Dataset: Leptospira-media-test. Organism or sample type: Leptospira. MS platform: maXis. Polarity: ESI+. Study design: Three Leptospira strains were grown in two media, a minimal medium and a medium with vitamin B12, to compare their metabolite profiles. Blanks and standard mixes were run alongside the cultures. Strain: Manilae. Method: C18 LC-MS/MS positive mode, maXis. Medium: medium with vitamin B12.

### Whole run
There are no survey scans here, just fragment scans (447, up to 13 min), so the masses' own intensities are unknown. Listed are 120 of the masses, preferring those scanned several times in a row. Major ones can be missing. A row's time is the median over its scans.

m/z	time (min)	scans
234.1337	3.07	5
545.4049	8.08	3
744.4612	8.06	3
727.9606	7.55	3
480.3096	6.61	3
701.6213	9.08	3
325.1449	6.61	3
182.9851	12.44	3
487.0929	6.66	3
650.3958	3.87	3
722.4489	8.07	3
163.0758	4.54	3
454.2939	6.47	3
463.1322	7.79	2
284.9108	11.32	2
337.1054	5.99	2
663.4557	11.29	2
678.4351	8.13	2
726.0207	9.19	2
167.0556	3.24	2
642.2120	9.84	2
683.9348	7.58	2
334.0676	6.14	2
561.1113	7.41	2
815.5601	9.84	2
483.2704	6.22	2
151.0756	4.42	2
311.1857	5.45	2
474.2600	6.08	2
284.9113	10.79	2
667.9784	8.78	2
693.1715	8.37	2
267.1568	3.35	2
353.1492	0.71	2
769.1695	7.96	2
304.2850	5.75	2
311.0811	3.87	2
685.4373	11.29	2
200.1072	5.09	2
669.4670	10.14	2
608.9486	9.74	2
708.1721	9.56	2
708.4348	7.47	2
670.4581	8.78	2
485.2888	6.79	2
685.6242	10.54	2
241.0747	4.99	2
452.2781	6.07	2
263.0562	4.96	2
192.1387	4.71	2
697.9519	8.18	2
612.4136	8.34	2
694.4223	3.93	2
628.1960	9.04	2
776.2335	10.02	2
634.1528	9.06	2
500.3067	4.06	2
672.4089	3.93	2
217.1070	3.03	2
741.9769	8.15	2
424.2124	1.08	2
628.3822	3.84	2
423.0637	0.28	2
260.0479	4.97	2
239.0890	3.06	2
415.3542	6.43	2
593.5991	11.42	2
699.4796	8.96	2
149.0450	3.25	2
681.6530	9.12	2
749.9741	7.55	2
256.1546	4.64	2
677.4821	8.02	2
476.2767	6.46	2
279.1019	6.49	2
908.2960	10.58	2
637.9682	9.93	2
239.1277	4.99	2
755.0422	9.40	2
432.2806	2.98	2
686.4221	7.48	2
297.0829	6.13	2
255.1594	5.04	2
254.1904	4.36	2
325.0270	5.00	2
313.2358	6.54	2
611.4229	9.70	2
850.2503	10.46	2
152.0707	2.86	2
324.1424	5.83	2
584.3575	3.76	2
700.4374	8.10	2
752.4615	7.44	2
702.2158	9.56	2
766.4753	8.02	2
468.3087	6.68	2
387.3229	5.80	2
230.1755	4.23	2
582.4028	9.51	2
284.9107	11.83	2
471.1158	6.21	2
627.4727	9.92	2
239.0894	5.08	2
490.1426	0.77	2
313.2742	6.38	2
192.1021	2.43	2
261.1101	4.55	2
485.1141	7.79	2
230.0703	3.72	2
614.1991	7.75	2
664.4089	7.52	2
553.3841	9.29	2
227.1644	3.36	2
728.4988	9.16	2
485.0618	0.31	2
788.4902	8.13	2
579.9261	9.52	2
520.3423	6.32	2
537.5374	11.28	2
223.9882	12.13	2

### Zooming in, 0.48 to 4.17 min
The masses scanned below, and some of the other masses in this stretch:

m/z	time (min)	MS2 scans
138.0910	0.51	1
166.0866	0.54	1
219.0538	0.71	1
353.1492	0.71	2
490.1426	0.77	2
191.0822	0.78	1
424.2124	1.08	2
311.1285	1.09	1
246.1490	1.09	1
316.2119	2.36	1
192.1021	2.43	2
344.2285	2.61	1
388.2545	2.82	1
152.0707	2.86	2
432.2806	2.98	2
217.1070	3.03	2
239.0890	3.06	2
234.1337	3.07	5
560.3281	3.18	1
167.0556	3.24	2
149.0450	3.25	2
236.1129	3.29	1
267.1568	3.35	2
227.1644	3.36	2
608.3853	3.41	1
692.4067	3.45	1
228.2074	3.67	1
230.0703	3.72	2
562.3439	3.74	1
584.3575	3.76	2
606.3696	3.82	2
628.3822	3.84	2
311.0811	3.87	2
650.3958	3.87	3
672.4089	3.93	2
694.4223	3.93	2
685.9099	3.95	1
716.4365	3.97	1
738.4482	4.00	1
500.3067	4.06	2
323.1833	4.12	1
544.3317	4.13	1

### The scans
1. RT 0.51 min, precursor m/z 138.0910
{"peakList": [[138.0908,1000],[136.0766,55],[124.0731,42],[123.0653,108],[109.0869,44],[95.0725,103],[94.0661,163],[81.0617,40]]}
C8H12NO+; most likely C8H11NO as [M+H]+. No structure assigned.

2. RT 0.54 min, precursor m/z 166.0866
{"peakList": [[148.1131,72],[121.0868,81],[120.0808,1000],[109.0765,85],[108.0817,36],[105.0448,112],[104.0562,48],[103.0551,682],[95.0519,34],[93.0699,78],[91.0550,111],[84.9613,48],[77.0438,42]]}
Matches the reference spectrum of Phenylalanine. Formula C9H11NO2, ion [M+H]+, structure NC(Cc1ccccc1)C(=O)O. Class: Carboxylic acids and derivatives.
Peaks:
- 91.0550 C7H7+ benzyl/tropylium
- 93.0699 C7H9+ loss of C2H3NO2
- 103.0551 C8H7+ loss of CH5NO2
- 120.0808 C8H10N+ phenylalanine immonium

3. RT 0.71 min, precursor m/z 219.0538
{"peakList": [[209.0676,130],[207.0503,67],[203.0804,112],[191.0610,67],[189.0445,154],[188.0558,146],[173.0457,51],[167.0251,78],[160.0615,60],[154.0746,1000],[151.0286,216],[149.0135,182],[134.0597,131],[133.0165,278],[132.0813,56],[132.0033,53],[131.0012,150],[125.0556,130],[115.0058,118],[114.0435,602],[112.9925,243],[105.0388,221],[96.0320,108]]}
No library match. No formula scored well. Precursor loses CH2O to 189.0445.

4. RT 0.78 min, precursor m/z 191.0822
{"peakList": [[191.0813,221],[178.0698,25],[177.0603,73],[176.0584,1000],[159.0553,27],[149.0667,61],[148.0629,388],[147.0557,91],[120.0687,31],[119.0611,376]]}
C10H11N2O2+; most likely C10H10N2O2 as [M+H]+. No structure assigned.
Peaks:
- 119.0611 C7H7N2+ loss of C3H4O2
- 147.0557 C8H7N2O+ loss of C2H4O
- 148.0629 C8H8N2O+•
- 176.0584 C9H8N2O2+•
- 191.0813 C10H11N2O2+ (precursor)

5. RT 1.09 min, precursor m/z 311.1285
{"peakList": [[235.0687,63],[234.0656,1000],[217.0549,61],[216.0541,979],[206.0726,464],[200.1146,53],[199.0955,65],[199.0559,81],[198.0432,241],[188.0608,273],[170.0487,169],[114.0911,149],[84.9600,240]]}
Probably not a sample metabolite as such: calcium adduct ion, CaC13H23N2O4+.

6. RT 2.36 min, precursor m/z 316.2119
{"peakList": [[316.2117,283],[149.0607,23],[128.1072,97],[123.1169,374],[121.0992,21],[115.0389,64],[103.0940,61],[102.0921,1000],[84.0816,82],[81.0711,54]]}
C16H30NO5+; most likely C16H29NO5 as [M+H]+. No structure assigned. Class: Fatty Acyls.
Peaks:
- 81.0711 C6H9+
- 84.0816 C5H10N+
- 102.0921 C5H12NO+
- 115.0389 C5H7O3+
- 123.1169 C9H15+ loss of C7H15NO5
- 128.1072 C7H14NO+ loss of C9H16O4
- 316.2117 C16H30NO5+ (precursor)
Chance of each structure for C16H29NO5 [M+H]+:
- COC(=O)CCC(=O)OCCN1C(C)(C)CC(O)CC1(C)C 0.11
- CC1(C)CC(OC(=O)CCCC(=O)O)CC(C)(C)N1CCO (in silico) 0.03
- COC(=O)CCC(=O)OC1CC(C)(C)N(CCO)C(C)(C)C1 (in silico) 0.03
- not listed 0.83

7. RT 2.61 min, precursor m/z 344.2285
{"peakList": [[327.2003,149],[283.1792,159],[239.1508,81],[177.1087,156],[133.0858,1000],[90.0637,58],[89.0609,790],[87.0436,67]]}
heptaethylene glycol, OCCOCCOCCOCCOCCOCCOCCO; C14H30O8, [M+NH4]+. No standard was run. Class: Organooxygen compounds.
Peaks:
- 87.0436 C4H7O2+
- 89.0609 C4H9O2+
- 133.0858 C6H13O3+
- 239.1508 C10H23O6+ loss of C4H11NO2
Chance of each structure for C14H30O8 [M+NH4]+:
- heptaethylene glycol, OCCOCCOCCOCCOCCOCCOCCO 0.96
- not listed 0.04

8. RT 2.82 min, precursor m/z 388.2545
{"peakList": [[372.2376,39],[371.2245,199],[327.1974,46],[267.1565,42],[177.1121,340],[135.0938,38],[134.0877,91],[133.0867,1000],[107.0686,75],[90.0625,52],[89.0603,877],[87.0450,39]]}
Likely Octaethylene glycol, OCCOCCOCCOCCOCCOCCOCCOCCO (C16H34O9, [M+NH4]+). Class: Organooxygen compounds.
Peaks:
- 89.0603 C4H9O2+
- 133.0867 C6H13O3+
- 177.1121 C8H17O4+
Chance of each structure for C16H34O9 [M+NH4]+:
- Octaethylene glycol, OCCOCCOCCOCCOCCOCCOCCOCCO 0.89
- not listed 0.11

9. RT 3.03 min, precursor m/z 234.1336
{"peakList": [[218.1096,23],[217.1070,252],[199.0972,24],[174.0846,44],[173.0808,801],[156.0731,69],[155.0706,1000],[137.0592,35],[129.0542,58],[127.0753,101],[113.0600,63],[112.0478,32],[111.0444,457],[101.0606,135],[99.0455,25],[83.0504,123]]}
Composition C10H20NO5+; not identified further.
Peaks:
- 83.0504 C5H7O+ loss of C5H13NO4
- 101.0606 C5H9O2+ loss of C5H11NO3
- 111.0444 C6H7O2+
- 113.0600 C6H9O2+ loss of C4H11NO3
- 127.0753 C7H11O2+ loss of C3H9NO3
- 129.0542 C6H9O3+ loss of C4H11NO2
- 155.0706 C8H11O3+
- 173.0808 C8H13O4+ loss of C2H7NO
- 217.1070 C10H17O5+ loss of NH3

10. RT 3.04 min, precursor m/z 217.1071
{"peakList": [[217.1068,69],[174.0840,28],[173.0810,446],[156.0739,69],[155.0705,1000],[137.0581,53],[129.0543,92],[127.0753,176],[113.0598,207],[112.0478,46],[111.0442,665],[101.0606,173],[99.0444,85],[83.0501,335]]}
Composition C10H17O5+; not identified further.
Peaks:
- 83.0501 C5H7O+ loss of C5H10O4
- 99.0444 C5H7O2+ loss of C5H10O3
- 101.0606 C5H9O2+ loss of C5H8O3
- 111.0442 C6H7O2+ loss of C4H10O3
- 113.0598 C6H9O2+ loss of C4H8O3
- 127.0753 C7H11O2+ loss of C3H6O3
- 129.0543 C6H9O3+ loss of C4H8O2
- 155.0705 C8H11O3+ loss of C2H6O2
- 173.0810 C8H13O4+ loss of C2H4O
- 217.1068 C10H17O5+ (precursor)

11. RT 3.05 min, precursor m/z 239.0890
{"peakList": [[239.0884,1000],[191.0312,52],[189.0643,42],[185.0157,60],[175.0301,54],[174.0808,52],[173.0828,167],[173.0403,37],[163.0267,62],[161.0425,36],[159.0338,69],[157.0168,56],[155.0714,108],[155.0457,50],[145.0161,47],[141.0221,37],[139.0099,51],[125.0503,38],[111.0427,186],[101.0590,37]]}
Composition C10H16NaO5+; not identified further. This ion alone may not settle the call.

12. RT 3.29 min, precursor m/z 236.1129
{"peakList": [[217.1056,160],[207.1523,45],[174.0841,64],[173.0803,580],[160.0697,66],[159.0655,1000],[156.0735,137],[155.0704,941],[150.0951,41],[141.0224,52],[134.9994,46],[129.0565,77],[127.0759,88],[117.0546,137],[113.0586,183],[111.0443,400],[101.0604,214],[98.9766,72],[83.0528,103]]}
Composition C9H18NO6+; not identified further.
Peaks:
- 101.0604 C5H9O2+ loss of C4H9NO4
- 111.0443 C6H7O2+
- 117.0546 C5H9O3+ loss of C4H9NO3
- 127.0759 C7H11O2+ loss of C2H7NO4
- 155.0704 C8H11O3+
- 159.0655 C7H11O4+ loss of C2H7NO2

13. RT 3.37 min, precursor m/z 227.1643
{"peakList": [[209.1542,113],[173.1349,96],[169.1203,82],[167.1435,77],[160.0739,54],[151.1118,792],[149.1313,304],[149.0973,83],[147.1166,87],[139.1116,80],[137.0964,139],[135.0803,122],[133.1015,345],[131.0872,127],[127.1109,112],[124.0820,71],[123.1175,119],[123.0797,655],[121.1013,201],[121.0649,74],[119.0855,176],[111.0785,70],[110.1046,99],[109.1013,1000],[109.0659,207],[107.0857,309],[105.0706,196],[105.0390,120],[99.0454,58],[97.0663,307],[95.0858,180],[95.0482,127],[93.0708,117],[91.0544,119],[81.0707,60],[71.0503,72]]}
C13H23O3+; most likely C13H22O3 as [M+H]+. No structure assigned.
Peaks:
- 71.0503 C4H7O+ loss of C9H16O2
- 81.0707 C6H9+ loss of C7H14O3
- 91.0544 C7H7+
- 93.0708 C7H9+ loss of C6H14O3
- 95.0858 C7H11+ loss of C6H12O3
- 99.0454 C5H7O2+ loss of C8H16O
- 105.0706 C8H9+
- 107.0857 C8H11+ loss of C5H12O3
- 109.0659 C7H9O+ loss of C6H14O2
- 109.1013 C8H13+ loss of C5H10O3
- 119.0855 C9H11+
- 121.0649 C8H9O+
- 121.1013 C9H13+ loss of C4H10O3
- 123.1175 C9H15+ loss of C4H8O3
- 133.1015 C10H13+
- 137.0964 C9H13O+ loss of C4H10O2
- 139.1116 C9H15O+ loss of C4H8O2
- 147.1166 C11H15+
- 149.0973 C10H13O+
- 151.1118 C10H15O+ loss of C3H8O2
- 167.1435 C11H19O+ loss of C2H4O2
- 209.1542 C13H21O2+ loss of H2O
Chance of each structure for C13H22O3 [M+H]+:
- 6,6-dimethyl-2,5,10-undecanetrione, CC(=O)CCCC(C)(C)C(=O)CCC(C)=O 0.19
- not listed 0.81

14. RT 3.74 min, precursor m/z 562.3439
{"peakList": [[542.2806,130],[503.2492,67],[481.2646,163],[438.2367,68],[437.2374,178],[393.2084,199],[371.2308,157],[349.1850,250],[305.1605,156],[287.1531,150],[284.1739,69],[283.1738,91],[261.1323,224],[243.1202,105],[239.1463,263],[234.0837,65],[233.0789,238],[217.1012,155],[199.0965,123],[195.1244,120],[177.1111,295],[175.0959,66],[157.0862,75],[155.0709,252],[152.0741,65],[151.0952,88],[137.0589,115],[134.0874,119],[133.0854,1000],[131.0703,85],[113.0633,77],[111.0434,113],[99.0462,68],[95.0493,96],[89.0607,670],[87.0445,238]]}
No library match. No formula scored well. Fragments with one fitting formula: 89.0607 C4H9O2+, 87.0445 C4H7O2+. Commonly read as 89.0607 (polyethylene glycol unit), though other structures fit.

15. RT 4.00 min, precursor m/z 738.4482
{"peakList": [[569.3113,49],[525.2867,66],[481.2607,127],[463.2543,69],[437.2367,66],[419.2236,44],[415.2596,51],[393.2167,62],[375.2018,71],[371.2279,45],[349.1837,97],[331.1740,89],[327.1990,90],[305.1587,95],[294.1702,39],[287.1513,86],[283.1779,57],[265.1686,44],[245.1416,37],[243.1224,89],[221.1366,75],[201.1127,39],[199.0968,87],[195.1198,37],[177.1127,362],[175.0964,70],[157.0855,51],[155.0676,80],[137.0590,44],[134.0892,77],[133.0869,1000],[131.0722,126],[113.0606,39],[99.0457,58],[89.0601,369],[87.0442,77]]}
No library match. No formula scored well. Fragments with one fitting formula: 133.0869 C6H13O3+, 89.0601 C4H9O2+, 87.0442 C4H7O2+. Commonly read as 133.0869 (polyethylene glycol unit), 89.0601 (polyethylene glycol unit), though other structures fit.

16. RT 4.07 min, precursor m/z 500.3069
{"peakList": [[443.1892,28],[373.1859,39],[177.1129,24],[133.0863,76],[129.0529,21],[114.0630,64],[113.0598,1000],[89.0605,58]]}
C22H46NO11+; most likely C22H42O11 as [M+NH4]+. No structure assigned.
Peaks:
- 89.0605 C4H9O2+
- 113.0598 C6H9O2+
- 133.0863 C6H13O3+
Chance of each structure for C22H42O11 [M+NH4]+:
- C=C(C)C(=O)OCCOCCOCCOCCOCCOCCOCCOCCOCCO 0.48
- not listed 0.52

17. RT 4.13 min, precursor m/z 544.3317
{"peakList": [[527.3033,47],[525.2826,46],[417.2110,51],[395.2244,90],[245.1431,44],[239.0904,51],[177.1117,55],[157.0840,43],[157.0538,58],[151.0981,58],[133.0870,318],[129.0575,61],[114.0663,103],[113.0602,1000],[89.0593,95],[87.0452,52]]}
Tentatively C=C(C)C(=O)OCCOCCOCCOCCOCCOCCOCCOCCOCCOCCO (C24H46O12, [M+NH4]+).
Peaks:
- 87.0452 C4H7O2+
- 89.0593 C4H9O2+
- 113.0602 C6H9O2+
- 133.0870 C6H13O3+
Chance of each structure for C24H46O12 [M+NH4]+:
- C=C(C)C(=O)OCCOCCOCCOCCOCCOCCOCCOCCOCCOCCO 0.50
- C#COCCOCCOCCOCCOCCOCCOCCOCCOCCOCCOCCO 0.07
- not listed 0.43

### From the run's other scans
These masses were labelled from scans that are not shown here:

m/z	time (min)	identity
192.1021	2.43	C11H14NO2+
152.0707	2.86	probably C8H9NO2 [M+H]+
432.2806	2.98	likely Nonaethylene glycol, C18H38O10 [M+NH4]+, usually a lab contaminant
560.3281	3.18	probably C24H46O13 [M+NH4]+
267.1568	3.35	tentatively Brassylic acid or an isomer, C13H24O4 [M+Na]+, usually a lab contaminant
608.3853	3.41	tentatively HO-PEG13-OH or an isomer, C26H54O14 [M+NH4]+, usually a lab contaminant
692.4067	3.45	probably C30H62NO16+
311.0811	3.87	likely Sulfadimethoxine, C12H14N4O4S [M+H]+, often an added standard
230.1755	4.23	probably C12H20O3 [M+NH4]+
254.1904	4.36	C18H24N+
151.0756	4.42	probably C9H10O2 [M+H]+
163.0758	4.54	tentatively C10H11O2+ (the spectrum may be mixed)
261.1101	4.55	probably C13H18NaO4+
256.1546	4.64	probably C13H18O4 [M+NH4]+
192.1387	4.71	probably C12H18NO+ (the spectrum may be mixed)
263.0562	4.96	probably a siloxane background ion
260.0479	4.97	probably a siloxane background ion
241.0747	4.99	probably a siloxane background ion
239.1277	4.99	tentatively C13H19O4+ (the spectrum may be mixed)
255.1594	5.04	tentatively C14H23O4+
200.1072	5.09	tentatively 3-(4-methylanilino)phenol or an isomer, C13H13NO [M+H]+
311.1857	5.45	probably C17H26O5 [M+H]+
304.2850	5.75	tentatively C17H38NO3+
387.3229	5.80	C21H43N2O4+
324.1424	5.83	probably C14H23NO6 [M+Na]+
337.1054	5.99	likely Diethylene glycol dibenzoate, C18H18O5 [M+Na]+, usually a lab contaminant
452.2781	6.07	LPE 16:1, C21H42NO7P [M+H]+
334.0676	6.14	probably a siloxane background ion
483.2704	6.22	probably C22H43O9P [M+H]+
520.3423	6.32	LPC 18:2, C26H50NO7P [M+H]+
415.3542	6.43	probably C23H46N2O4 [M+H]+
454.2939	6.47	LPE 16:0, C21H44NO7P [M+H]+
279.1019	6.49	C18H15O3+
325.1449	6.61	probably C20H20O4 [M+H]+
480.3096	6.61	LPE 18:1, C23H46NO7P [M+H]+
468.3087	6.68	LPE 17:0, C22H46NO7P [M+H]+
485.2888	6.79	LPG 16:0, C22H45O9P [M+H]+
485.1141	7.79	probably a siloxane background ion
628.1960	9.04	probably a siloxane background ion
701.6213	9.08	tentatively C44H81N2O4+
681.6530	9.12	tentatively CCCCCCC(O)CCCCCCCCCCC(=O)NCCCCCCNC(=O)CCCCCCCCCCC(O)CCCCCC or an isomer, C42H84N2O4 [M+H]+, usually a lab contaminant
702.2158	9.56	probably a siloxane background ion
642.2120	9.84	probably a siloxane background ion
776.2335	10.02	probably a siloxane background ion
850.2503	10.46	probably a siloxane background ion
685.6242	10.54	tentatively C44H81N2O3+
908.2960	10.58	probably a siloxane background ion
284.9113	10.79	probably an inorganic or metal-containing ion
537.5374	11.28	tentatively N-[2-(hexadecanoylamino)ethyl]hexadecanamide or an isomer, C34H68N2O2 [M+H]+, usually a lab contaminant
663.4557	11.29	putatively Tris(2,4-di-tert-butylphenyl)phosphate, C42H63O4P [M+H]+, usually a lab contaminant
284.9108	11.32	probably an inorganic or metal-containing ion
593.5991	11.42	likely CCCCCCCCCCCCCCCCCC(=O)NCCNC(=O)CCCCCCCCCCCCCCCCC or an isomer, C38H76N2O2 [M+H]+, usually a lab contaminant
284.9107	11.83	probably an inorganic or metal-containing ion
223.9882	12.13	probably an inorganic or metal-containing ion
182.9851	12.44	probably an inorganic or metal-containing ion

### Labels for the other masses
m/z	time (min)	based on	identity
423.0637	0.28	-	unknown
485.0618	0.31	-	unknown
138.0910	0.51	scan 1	probably C8H11NO [M+H]+
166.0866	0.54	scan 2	putatively Phenylalanine, C9H11NO2 [M+H]+
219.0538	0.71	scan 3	unknown
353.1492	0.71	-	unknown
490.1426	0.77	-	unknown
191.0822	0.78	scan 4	probably C10H10N2O2 [M+H]+
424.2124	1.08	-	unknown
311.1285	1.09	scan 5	probably a calcium adduct ion
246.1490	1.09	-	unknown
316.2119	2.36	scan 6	probably C16H29NO5 [M+H]+
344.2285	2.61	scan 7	heptaethylene glycol, C14H30O8 [M+NH4]+, usually a lab contaminant
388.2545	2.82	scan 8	likely Octaethylene glycol, C16H34O9 [M+NH4]+, usually a lab contaminant
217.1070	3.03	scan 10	C10H17O5+
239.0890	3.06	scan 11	probably C10H16NaO5+
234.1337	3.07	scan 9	C10H20NO5+
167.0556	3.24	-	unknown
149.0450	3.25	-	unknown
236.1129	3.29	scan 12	C9H18NO6+
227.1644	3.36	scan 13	probably C13H22O3 [M+H]+
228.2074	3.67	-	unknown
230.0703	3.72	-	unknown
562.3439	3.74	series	probably an ethoxylated polymer, one of a series with steps of C2H4O
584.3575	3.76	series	probably an ethoxylated polymer, one of a series with steps of C2H4O
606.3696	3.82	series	probably an ethoxylated polymer, one of a series with steps of C2H4O
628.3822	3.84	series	probably an ethoxylated polymer, one of a series with steps of C2H4O
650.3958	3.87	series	probably an ethoxylated polymer, one of a series with steps of C2H4O
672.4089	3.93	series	probably an ethoxylated polymer, one of a series with steps of C2H4O
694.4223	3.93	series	probably an ethoxylated polymer, one of a series with steps of C2H4O
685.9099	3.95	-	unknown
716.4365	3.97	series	probably an ethoxylated polymer, one of a series with steps of C2H4O
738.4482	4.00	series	probably an ethoxylated polymer, one of a series with steps of C2H4O
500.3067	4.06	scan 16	probably C22H42O11 [M+NH4]+
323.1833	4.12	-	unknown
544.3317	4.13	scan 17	tentatively C=C(C)C(=O)OCCOCCOCCOCCOCCOCCOCCOCCOCCOCCO, C24H46O12 [M+NH4]+, usually a lab contaminant
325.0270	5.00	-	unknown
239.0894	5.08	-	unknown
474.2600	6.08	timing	probably [M+Na]+ of the molecule that gives 452.2781 (LPE 16:1)
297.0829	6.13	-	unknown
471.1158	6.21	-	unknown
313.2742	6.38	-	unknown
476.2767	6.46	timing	probably [M+Na]+ of the molecule that gives 454.2939 (LPE 16:0)
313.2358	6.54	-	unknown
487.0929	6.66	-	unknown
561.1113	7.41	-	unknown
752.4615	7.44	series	probably an ethoxylated polymer, one of a series with steps of C2H4O
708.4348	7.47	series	probably an ethoxylated polymer, one of a series with steps of C2H4O
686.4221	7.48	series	probably an ethoxylated polymer, one of a series with steps of C2H4O
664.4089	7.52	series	probably an ethoxylated polymer, one of a series with steps of C2H4O
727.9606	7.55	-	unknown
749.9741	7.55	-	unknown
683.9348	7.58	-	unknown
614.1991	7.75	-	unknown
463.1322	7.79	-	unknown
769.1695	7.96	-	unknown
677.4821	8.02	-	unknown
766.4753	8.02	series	probably an ethoxylated polymer, one of a series with steps of C2H4O
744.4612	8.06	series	probably an ethoxylated polymer, one of a series with steps of C2H4O
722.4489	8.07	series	probably an ethoxylated polymer, one of a series with steps of C2H4O
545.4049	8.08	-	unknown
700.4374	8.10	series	probably an ethoxylated polymer, one of a series with steps of C2H4O
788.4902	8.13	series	probably an ethoxylated polymer, one of a series with steps of C2H4O
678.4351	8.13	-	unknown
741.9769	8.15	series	probably an ethoxylated polymer, one of a series with steps of C2H4O
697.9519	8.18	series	probably an ethoxylated polymer, one of a series with steps of C2H4O
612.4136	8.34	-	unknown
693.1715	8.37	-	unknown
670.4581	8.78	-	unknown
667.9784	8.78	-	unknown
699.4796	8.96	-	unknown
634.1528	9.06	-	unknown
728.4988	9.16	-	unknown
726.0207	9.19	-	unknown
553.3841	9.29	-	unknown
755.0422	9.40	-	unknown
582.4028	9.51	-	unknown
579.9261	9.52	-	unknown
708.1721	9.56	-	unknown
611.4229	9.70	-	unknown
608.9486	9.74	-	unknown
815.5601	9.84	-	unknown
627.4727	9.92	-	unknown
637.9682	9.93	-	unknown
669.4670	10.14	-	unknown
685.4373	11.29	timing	probably [M+Na]+ of the molecule that gives 663.4557 (putatively Tris(2,4-di-tert-butylphenyl)phosphate), usually a lab contaminant

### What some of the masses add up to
- At 6.07 min, 2 masses probably come from one molecule, LPE 16:1 (C21H42NO7P): 452.2781 [M+H]+ and 474.2600 [M+Na]+.
- At 6.47 min, 2 masses probably come from one molecule, LPE 16:0 (C21H44NO7P): 454.2939 [M+H]+ and 476.2767 [M+Na]+.
- At 11.29 min, 2 masses probably come from one molecule, putatively Tris(2,4-di-tert-butylphenyl)phosphate (C42H63O4P), usually a lab contaminant: 663.4557 [M+H]+ and 685.4373 [M+Na]+.